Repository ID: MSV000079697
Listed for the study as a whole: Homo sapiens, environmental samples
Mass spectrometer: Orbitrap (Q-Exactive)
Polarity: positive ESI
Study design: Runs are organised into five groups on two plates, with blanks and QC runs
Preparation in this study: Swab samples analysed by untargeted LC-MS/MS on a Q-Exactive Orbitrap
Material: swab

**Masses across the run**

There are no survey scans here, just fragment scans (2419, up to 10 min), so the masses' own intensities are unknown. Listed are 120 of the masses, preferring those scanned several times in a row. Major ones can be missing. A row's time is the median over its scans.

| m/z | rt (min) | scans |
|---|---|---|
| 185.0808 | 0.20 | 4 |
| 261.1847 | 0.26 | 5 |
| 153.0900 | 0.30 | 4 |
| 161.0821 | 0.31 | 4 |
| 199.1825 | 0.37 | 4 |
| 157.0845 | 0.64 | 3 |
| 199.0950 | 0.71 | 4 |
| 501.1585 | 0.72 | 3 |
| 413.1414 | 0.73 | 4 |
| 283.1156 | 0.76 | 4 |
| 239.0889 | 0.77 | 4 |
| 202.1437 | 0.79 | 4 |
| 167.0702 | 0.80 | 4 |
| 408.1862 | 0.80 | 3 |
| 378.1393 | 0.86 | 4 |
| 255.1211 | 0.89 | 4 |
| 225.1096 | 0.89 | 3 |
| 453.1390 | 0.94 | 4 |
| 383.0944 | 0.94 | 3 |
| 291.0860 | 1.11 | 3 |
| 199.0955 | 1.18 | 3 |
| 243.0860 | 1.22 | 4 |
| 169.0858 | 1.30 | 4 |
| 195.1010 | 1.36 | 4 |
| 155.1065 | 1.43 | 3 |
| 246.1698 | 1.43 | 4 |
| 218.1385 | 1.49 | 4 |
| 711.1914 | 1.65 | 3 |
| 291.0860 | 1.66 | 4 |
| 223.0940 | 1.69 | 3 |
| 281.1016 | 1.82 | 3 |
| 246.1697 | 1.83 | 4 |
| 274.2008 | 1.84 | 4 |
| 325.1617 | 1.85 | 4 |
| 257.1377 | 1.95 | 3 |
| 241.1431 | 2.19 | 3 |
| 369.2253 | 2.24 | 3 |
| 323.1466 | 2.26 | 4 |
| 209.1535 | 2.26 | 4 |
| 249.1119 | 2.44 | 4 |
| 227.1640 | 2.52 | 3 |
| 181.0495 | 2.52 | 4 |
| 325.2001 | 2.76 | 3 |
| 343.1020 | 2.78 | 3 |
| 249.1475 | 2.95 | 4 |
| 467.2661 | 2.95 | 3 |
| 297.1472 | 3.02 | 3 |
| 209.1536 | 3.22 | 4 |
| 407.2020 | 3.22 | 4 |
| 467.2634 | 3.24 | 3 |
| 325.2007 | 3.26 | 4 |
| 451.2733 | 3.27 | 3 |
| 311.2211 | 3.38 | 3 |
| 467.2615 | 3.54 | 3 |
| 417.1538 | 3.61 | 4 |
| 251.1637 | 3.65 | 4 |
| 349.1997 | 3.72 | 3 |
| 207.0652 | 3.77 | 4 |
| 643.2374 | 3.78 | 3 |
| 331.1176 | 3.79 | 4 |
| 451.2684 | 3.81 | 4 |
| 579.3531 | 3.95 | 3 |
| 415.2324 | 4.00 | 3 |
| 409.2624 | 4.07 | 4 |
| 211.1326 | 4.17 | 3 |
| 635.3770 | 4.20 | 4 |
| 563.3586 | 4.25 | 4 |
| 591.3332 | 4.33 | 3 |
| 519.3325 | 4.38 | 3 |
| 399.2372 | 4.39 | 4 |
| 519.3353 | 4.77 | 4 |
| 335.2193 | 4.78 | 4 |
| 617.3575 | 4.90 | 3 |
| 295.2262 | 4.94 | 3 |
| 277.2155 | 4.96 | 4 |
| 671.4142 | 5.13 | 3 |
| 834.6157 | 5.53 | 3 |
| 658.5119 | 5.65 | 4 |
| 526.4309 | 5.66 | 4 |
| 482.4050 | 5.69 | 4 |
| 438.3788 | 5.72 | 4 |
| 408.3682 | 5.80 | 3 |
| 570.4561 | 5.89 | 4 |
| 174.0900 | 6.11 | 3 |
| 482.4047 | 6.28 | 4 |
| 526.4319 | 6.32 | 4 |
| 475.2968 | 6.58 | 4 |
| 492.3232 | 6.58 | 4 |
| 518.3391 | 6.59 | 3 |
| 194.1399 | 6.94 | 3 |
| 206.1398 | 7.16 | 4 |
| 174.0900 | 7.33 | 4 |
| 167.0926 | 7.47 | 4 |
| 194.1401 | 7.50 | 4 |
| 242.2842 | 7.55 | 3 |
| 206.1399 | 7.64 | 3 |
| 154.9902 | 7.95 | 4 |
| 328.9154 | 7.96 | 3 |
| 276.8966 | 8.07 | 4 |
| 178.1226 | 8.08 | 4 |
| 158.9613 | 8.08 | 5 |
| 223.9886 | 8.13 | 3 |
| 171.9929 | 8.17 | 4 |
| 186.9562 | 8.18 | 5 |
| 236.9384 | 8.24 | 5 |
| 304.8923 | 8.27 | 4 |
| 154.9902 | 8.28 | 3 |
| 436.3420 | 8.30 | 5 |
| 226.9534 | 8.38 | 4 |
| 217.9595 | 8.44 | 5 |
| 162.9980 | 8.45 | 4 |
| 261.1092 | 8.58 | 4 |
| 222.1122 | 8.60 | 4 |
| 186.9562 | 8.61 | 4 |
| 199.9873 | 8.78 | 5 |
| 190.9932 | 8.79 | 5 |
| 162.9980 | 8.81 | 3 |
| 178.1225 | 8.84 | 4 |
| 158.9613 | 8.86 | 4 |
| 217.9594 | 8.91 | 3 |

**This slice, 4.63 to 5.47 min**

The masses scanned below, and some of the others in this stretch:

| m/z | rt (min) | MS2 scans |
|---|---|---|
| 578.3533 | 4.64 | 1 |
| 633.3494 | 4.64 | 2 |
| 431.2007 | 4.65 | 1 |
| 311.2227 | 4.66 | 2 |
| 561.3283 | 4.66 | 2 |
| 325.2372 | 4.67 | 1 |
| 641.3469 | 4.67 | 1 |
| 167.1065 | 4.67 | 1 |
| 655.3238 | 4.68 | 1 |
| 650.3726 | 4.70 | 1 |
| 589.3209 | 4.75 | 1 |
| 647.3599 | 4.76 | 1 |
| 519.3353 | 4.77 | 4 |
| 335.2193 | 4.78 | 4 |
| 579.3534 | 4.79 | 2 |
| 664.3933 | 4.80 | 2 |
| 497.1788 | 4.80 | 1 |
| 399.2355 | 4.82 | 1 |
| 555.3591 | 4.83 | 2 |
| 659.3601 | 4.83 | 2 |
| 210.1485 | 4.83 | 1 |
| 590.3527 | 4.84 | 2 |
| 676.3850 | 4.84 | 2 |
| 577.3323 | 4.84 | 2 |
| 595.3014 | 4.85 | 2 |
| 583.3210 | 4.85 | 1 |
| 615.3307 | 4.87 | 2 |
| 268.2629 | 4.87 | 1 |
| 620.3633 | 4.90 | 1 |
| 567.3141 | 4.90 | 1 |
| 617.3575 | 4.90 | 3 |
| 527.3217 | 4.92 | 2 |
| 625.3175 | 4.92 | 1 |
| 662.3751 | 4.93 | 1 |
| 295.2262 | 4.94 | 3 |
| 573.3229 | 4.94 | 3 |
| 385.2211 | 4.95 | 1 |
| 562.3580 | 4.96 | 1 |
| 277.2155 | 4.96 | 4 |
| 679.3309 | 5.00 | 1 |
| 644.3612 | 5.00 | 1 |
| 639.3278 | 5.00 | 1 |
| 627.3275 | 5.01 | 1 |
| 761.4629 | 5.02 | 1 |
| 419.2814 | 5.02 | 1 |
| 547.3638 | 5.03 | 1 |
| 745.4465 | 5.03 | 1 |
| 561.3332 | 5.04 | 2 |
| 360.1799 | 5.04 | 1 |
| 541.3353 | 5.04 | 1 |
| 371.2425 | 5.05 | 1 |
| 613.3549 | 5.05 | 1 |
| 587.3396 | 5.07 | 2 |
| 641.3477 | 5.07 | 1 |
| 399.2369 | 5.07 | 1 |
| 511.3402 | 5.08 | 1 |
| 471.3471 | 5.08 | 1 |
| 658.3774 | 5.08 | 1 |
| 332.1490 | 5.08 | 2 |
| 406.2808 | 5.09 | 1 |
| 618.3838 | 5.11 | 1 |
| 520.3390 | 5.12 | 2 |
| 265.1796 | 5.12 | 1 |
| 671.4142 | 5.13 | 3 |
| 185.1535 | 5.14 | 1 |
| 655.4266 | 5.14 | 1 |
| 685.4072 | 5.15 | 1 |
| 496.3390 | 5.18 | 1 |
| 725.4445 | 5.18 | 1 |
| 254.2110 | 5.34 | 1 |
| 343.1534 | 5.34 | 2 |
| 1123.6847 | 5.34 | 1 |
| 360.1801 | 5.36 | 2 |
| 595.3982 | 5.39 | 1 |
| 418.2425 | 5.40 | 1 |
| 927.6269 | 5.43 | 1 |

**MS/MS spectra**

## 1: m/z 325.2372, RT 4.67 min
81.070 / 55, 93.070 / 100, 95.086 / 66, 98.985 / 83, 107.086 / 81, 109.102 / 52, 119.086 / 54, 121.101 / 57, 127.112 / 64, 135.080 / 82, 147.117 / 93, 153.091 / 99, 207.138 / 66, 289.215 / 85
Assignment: C19H33O4+; most likely C19H32O4 as [M+H]+. No structure assigned.
Peak formulas, by exact mass:
81.070: C6H9+
93.070: C7H9+
95.086: C7H11+
107.086: C8H11+
109.102: C8H13+
119.086: C9H11+
127.112: C8H15O+
147.117: C11H15+
207.138: C13H19O2+
289.215: C19H29O2+ (loss of 2 H2O)

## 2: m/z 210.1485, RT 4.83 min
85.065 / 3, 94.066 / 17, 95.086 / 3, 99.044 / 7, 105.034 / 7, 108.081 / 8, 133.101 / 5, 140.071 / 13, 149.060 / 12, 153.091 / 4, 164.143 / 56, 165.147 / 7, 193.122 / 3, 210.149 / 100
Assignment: Ion formula C12H20NO2+; adduct and structure open.
Peak formulas, by exact mass:
85.065: C5H9O+
94.066: C6H8N+
95.086: C7H11+
99.044: C5H7O2+
105.034: C7H5O+
108.081: C7H10N+
140.071: C7H10NO2+ (loss of C5H10)
164.143: C11H18N+ (loss of CH2O2)
193.122: C12H17O2+ (loss of NH3)
210.149: precursor

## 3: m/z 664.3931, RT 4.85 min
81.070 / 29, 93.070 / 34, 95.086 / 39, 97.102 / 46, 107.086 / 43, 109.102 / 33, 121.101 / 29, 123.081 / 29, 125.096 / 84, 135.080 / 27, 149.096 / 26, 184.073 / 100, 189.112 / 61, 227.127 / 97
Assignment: Fragments are those of a phosphatidylcholine. Mass fits PC 28:7, C36H58NO8P, as [M+H]+.
Peak formulas, by exact mass:
81.070: C6H9+
93.070: C7H9+
95.086: C7H11+
97.102: C7H13+
107.086: C8H11+
109.102: C8H13+
184.073: C5H15NO4P+
189.112: C9H17O4+
227.127: C12H19O4+

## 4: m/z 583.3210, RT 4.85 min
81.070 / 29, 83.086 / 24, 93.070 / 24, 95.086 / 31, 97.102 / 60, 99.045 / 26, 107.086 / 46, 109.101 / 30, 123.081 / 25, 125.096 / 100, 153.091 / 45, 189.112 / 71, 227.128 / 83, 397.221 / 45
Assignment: Fragments with one fitting formula: 109.101 C8H13+, 107.086 C8H11+, 99.045 C5H7O2+, 97.102 C7H13+, 95.086 C7H11+, 93.070 C7H9+, 83.086 C6H11+, 81.070 C6H9+. Candidate ion formulas, none certain: C29H47N2O10+, score 0.18. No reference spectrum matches.

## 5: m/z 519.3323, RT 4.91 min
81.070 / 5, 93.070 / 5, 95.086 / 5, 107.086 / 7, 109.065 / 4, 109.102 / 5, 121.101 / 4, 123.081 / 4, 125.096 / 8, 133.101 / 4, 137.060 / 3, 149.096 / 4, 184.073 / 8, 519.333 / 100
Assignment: Formula only (level 4): C30H46O7, [M+H]+.
Peak formulas, by exact mass:
81.070: C6H9+
93.070: C7H9+
95.086: C7H11+
107.086: C8H11+
109.065: C7H9O+
109.102: C8H13+
137.060: C8H9O2+
519.333: precursor

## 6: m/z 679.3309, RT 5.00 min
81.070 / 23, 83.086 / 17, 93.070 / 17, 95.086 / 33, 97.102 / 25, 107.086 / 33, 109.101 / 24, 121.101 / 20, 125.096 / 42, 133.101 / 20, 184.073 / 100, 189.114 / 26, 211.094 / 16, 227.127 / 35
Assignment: Fragments with one fitting formula: 109.101 C8H13+, 107.086 C8H11+, 97.102 C7H13+, 95.086 C7H11+, 93.070 C7H9+, 83.086 C6H11+, 81.070 C6H9+. No confident formula. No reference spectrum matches.

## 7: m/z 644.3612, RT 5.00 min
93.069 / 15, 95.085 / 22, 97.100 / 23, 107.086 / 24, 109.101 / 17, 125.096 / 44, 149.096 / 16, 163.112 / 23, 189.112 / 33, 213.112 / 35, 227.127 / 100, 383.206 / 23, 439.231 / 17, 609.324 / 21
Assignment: Best ion formula, uncertain: C30H55NNaO12+. Another ion of the same compound would help confirm this.
Peak formulas, by exact mass:
93.069: C7H9+
95.085: C7H11+
97.100: C7H13+
107.086: C8H11+
109.101: C8H13+
163.112: C11H15O+
189.112: C9H17O4+
213.112: C11H17O4+
227.127: C12H19O4+
439.231: C21H36NaO8+

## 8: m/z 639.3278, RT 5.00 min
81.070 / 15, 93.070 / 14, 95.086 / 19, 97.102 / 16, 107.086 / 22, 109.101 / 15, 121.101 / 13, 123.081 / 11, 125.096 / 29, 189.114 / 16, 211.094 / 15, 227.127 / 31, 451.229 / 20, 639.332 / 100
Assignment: Fragments with one fitting formula: 109.101 C8H13+, 107.086 C8H11+, 97.102 C7H13+, 95.086 C7H11+, 93.070 C7H9+, 81.070 C6H9+. No confident formula. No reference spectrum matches.

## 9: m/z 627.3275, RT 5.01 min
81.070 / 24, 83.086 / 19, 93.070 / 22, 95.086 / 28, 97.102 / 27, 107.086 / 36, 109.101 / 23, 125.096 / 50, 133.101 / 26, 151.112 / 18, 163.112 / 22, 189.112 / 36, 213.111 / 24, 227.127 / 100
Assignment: Fragments with one fitting formula: 109.101 C8H13+, 107.086 C8H11+, 97.102 C7H13+, 95.086 C7H11+, 93.070 C7H9+, 83.086 C6H11+, 81.070 C6H9+. Candidate ion formulas, none certain: C34H47N2O9+, score 0.10. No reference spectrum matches.

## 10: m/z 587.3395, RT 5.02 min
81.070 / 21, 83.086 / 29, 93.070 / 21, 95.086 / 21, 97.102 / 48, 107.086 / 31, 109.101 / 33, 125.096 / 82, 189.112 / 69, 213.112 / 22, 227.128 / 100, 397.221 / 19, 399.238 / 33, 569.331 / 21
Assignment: Best ion formula, uncertain: C30H51O11+.
Peak formulas, by exact mass:
81.070: C6H9+
83.086: C6H11+
93.070: C7H9+
95.086: C7H11+
97.102: C7H13+
107.086: C8H11+
109.101: C8H13+
189.112: C9H17O4+
213.112: C11H17O4+
227.128: C12H19O4+
397.221: C21H33O7+
399.238: C21H35O7+
569.331: C30H49O10+ (loss of H2O)

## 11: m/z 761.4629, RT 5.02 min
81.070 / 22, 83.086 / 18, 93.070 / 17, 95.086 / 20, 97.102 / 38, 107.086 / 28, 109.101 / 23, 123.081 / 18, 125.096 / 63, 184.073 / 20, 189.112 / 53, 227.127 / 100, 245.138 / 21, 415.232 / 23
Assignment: Fragments with one fitting formula: 109.101 C8H13+, 107.086 C8H11+, 97.102 C7H13+, 95.086 C7H11+, 93.070 C7H9+, 83.086 C6H11+, 81.070 C6H9+. No confident formula. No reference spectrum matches.

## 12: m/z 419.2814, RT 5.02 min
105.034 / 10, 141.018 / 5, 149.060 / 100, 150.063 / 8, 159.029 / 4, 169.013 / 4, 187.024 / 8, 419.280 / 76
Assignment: Candidate ion formulas, none certain: C22H43O5S+, score 0.20. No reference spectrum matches.

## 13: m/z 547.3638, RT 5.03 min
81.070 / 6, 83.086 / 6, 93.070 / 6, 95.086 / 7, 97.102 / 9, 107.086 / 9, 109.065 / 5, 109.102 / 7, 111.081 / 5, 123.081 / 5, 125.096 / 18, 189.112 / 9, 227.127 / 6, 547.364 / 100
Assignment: Candidate ion formulas, none certain: C32H51O7+, score 0.58. If C32H51O7+: fragment formulas: 227.127 C12H19O4+, 189.112 C9H17O4+, 111.081 C7H11O+, 109.102 C8H13+, 109.065 C7H9O+, 107.086 C8H11+, 97.102 C7H13+, 95.086 C7H11+, 93.070 C7H9+, 83.086 C6H11+, 81.070 C6H9+. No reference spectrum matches. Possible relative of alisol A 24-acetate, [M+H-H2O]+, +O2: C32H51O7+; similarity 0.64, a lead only.

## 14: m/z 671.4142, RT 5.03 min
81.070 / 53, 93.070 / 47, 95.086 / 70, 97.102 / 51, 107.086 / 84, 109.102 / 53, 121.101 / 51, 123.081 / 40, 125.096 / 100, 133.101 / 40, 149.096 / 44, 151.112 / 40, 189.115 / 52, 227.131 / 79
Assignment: Best ion formula, uncertain: C34H59N2O11+. Another ion of the same compound would help confirm this.
Peak formulas, by exact mass:
81.070: C6H9+
93.070: C7H9+
95.086: C7H11+
97.102: C7H13+
107.086: C8H11+
109.102: C8H13+
151.112: C10H15O+
189.115: C12H15NO+•
227.131: C15H17NO+•

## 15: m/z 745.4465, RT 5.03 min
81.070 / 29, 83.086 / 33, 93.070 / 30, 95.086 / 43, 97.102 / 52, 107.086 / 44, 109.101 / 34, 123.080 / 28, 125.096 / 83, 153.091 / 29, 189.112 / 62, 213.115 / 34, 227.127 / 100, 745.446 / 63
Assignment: Fragments with one fitting formula: 109.101 C8H13+, 107.086 C8H11+, 97.102 C7H13+, 95.086 C7H11+, 93.070 C7H9+, 83.086 C6H11+, 81.070 C6H9+. Candidate ion formulas, none certain: C49H61O6+, score 0.22; C37H65N2O13+, score 0.11. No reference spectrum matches.

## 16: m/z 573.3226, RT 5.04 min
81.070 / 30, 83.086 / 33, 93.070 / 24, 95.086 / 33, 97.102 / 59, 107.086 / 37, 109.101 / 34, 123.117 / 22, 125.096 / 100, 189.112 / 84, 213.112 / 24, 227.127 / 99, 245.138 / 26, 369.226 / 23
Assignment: Fragments with one fitting formula: 123.117 C9H15+, 109.101 C8H13+, 107.086 C8H11+, 97.102 C7H13+, 95.086 C7H11+, 93.070 C7H9+, 83.086 C6H11+, 81.070 C6H9+. Candidate ion formulas, none certain: C36H45O6+, score 0.11. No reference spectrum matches.

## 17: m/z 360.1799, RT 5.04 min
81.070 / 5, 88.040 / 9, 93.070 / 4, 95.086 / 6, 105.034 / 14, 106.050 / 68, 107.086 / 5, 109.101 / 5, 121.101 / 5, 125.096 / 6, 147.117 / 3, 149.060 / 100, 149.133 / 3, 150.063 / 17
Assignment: Best ion formula, uncertain: C20H26NO5+. This scan alone may not settle the call.
Peak formulas, by exact mass:
81.070: C6H9+
95.086: C7H11+
105.034: C7H5O+
107.086: C8H11+
109.101: C8H13+
149.060: C9H9O2+

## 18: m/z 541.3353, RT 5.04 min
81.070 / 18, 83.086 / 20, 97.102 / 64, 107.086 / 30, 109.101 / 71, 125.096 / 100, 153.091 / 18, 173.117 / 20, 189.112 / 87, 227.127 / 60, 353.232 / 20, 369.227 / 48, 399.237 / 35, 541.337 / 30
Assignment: Candidate ion formulas, none certain: C29H49O9+, score 0.84. If C29H49O9+: assigned product ions: 399.237 C21H35O7+, 369.227 C20H33O6+, 353.232 C20H33O5+, 227.127 C12H19O4+, 189.112 C9H17O4+, 173.117 C9H17O3+, 109.101 C8H13+, 107.086 C8H11+, 97.102 C7H13+, 83.086 C6H11+, 81.070 C6H9+. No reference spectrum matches.

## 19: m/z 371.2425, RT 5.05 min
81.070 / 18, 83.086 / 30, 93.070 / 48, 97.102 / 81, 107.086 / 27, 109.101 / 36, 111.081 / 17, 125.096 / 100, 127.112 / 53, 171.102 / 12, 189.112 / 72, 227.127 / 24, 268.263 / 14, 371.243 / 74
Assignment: C20H35O6+; most likely C20H34O6 as [M+H]+. No structure assigned.
Peak formulas, by exact mass:
81.070: C6H9+
83.086: C6H11+
93.070: C7H9+
97.102: C7H13+
107.086: C8H11+
109.101: C8H13+
111.081: C7H11O+
127.112: C8H15O+
171.102: C9H15O3+
189.112: C9H17O4+
227.127: C12H19O4+
371.243: precursor

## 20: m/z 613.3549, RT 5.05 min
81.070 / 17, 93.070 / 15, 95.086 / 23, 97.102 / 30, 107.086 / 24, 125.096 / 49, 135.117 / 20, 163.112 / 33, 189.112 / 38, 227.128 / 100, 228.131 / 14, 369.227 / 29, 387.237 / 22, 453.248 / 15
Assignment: C32H53O11+; most likely C32H52O11 as [M+H]+. No structure assigned.
Peak formulas, by exact mass:
81.070: C6H9+
93.070: C7H9+
95.086: C7H11+
97.102: C7H13+
107.086: C8H11+
135.117: C10H15+
163.112: C11H15O+
189.112: C9H17O4+
227.128: C12H19O4+
369.227: C20H33O6+
387.237: C20H35O7+
453.248: C24H37O8+

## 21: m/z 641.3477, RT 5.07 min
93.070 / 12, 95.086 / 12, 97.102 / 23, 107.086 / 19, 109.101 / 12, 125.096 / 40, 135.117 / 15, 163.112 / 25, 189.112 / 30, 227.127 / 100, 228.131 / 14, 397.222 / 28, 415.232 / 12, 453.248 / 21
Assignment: Fragments with one fitting formula: 135.117 C10H15+, 109.101 C8H13+, 107.086 C8H11+, 97.102 C7H13+, 95.086 C7H11+, 93.070 C7H9+. No confident formula. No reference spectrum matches.

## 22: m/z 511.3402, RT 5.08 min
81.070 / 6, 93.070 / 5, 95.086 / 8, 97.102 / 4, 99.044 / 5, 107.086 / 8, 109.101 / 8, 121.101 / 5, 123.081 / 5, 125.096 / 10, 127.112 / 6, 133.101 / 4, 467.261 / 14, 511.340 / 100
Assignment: Best ion formula, uncertain: C30H48NaO5+.
Peak formulas, by exact mass:
81.070: C6H9+
93.070: C7H9+
95.086: C7H11+
97.102: C7H13+
99.044: C5H7O2+
107.086: C8H11+
109.101: C8H13+
127.112: C8H15O+
511.340: precursor

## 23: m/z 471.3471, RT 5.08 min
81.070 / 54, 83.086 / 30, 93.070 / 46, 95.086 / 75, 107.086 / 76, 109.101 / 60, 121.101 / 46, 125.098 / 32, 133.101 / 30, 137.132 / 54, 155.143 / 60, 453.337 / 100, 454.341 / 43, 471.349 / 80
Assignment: C30H47O4+; most likely C30H46O4 as [M+H]+. No structure assigned.
Peak formulas, by exact mass:
81.070: C6H9+
83.086: C6H11+
93.070: C7H9+
95.086: C7H11+
107.086: C8H11+
109.101: C8H13+
137.132: C10H17+
155.143: C10H19O+
453.337: C30H45O3+ (loss of H2O)
471.349: precursor
Ranked candidates for C30H46O4 [M+H]+:
0.11 CC(C)C(=O)CCC(C)C1CCC2(C)C3=C(C(=O)CC12C)C1(C)CCC(O)C(C)(C)C1CC3=O
0.04 11-Keto-beta-boswellic acid, CC1CCC2(C)CCC3(C)C(=CC(=O)C4C5(C)CCC(O)C(C)(C(=O)O)C5CCC43C)C2C1C
0.85 something else

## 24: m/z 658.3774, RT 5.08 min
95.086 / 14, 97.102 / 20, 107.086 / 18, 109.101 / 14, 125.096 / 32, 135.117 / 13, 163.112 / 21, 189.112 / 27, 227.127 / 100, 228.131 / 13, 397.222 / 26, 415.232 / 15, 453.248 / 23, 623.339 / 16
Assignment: Precursor loses H2O + NH3 to 623.339. Fragments with one fitting formula: 135.117 C10H15+, 109.101 C8H13+, 107.086 C8H11+, 97.102 C7H13+, 95.086 C7H11+. No confident formula. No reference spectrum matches.

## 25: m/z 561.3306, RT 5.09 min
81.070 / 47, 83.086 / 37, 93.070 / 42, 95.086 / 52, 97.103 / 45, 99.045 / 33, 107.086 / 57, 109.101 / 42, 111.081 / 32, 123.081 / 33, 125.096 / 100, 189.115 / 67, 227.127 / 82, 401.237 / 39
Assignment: Fragments with one fitting formula: 111.081 C7H11O+, 109.101 C8H13+, 107.086 C8H11+, 95.086 C7H11+, 93.070 C7H9+, 83.086 C6H11+, 81.070 C6H9+. No confident formula. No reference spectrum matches.

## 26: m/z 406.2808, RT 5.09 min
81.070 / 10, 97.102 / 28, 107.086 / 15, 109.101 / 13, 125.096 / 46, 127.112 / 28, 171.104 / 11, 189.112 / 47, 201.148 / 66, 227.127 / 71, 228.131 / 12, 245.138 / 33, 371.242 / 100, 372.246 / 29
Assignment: Best ion formula, uncertain: C20H40NO7+.
Peak formulas, by exact mass:
81.070: C6H9+
97.102: C7H13+
107.086: C8H11+
109.101: C8H13+
127.112: C8H15O+
171.104: C12H13N+•
189.112: C9H17O4+
201.148: C11H21O3+
245.138: C12H21O5+
371.242: C20H35O6+ (loss of H2O + NH3)

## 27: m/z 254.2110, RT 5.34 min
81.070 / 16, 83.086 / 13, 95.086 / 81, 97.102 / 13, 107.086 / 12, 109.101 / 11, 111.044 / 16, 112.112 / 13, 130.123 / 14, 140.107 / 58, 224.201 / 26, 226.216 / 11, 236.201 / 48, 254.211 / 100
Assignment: Ion formula C15H28NO2+; adduct and structure open.
Peak formulas, by exact mass:
81.070: C6H9+
83.086: C6H11+
95.086: C7H11+
97.102: C7H13+
107.086: C8H11+
109.101: C8H13+
111.044: C6H7O2+
112.112: C7H14N+
130.123: C7H16NO+
140.107: C8H14NO+
224.201: C14H26NO+ (loss of CH2O)
226.216: C14H28NO+ (loss of CO)
236.201: C15H26NO+ (loss of H2O)
254.211: precursor

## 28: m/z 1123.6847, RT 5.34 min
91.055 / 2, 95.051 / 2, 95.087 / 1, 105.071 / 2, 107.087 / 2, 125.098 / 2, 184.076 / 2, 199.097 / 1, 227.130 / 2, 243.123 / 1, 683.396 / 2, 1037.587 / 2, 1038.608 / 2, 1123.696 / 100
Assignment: Fragments with one fitting formula: 91.055 C7H7+. Possible markers: 91.055 (benzyl or tropylium). No confident formula. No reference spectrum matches.

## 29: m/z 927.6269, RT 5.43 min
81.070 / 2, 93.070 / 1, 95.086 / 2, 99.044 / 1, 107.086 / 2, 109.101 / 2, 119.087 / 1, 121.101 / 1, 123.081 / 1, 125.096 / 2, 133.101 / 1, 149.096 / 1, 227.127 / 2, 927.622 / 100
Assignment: C45H92NaO17+; most likely C45H92O17 as [M+Na]+. No structure assigned. Another ion of the same compound would help confirm this.
Peak formulas, by exact mass:
81.070: C6H9+
93.070: C7H9+
95.086: C7H11+
99.044: C5H7O2+
107.086: C8H11+
109.101: C8H13+
227.127: C12H19O4+
927.622: precursor

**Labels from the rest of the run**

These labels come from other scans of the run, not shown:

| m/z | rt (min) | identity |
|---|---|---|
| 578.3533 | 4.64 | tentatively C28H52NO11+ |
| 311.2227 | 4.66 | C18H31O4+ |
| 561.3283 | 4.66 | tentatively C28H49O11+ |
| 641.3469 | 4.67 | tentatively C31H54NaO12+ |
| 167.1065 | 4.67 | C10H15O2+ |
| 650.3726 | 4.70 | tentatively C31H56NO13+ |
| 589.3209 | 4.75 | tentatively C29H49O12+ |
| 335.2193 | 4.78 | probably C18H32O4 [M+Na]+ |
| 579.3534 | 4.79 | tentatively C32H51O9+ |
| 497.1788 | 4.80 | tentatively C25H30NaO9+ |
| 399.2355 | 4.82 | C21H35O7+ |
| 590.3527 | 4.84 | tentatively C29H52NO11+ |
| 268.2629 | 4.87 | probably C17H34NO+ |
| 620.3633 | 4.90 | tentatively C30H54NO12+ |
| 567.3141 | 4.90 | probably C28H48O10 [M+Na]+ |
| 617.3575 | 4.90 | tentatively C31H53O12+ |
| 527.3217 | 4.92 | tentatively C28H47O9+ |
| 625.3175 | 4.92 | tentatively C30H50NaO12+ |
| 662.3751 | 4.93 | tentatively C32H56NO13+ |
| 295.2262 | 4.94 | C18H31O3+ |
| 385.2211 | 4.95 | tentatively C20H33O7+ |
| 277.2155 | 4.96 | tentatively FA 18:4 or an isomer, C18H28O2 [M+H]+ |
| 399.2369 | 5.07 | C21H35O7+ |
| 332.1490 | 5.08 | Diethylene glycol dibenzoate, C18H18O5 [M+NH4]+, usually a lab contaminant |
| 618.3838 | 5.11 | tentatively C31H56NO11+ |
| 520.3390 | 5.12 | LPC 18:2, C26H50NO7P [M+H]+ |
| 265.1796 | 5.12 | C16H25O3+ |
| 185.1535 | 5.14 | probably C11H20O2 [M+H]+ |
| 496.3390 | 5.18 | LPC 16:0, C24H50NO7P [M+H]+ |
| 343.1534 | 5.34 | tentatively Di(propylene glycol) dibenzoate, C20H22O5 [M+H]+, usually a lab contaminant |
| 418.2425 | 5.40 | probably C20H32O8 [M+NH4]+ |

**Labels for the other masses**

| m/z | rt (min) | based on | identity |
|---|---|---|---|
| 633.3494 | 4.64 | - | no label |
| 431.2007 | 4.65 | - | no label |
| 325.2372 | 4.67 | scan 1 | probably C19H32O4 [M+H]+ |
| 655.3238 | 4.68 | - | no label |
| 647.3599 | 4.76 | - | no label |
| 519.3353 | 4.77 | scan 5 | probably C30H46O7 [M+H]+ |
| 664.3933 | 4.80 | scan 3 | PC 28:7, C36H58NO8P [M+H]+ |
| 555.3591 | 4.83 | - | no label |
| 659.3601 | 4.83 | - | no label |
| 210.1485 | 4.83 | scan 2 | C12H20NO2+ |
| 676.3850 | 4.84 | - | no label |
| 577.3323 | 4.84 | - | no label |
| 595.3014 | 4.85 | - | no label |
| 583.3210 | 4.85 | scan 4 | no label |
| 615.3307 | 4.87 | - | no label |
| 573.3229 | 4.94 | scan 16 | no label |
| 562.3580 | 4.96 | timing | probably [M+NH4]+ of the molecule that gives 567.3141 (C28H48O10) |
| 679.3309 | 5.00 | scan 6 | no label |
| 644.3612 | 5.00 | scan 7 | tentatively C30H55NNaO12+ |
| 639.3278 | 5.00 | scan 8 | no label |
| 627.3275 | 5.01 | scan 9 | no label |
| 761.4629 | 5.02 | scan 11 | no label |
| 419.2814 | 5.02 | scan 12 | no label |
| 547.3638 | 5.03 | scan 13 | no label |
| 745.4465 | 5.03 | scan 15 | no label |
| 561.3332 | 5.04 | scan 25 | no label |
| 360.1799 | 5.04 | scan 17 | tentatively C20H26NO5+ |
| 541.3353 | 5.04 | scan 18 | no label |
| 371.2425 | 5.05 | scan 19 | probably C20H34O6 [M+H]+ |
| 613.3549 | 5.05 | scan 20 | probably C32H52O11 [M+H]+ |
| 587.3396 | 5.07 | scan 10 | tentatively C30H51O11+ |
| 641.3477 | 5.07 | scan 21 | no label |
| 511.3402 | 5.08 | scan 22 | tentatively C30H48NaO5+ |
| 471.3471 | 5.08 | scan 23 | probably C30H46O4 [M+H]+ |
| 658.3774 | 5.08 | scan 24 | no label |
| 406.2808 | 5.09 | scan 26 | tentatively C20H40NO7+ |
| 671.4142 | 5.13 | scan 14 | tentatively C34H59N2O11+ |
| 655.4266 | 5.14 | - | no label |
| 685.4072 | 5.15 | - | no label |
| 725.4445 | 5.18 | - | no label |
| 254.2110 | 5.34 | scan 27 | C15H28NO2+ |
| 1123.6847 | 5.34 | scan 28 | no label |
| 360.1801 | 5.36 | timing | probably [M+NH4]+ of the molecule that gives 343.1534 (tentatively Di(propylene glycol) dibenzoate), usually a lab contaminant |
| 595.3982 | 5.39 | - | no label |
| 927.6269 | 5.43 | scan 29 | probably C45H92O17 [M+Na]+ |

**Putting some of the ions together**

- At 4.90 min, 2 masses probably come from one molecule, C28H48O10: 567.3141 [M+Na]+ and 562.3580 [M+NH4]+.
- At 5.34 min, 2 masses probably come from one molecule, tentatively Di(propylene glycol) dibenzoate (C20H22O5), usually a lab contaminant: 343.1534 [M+H]+ and 360.1801 [M+NH4]+.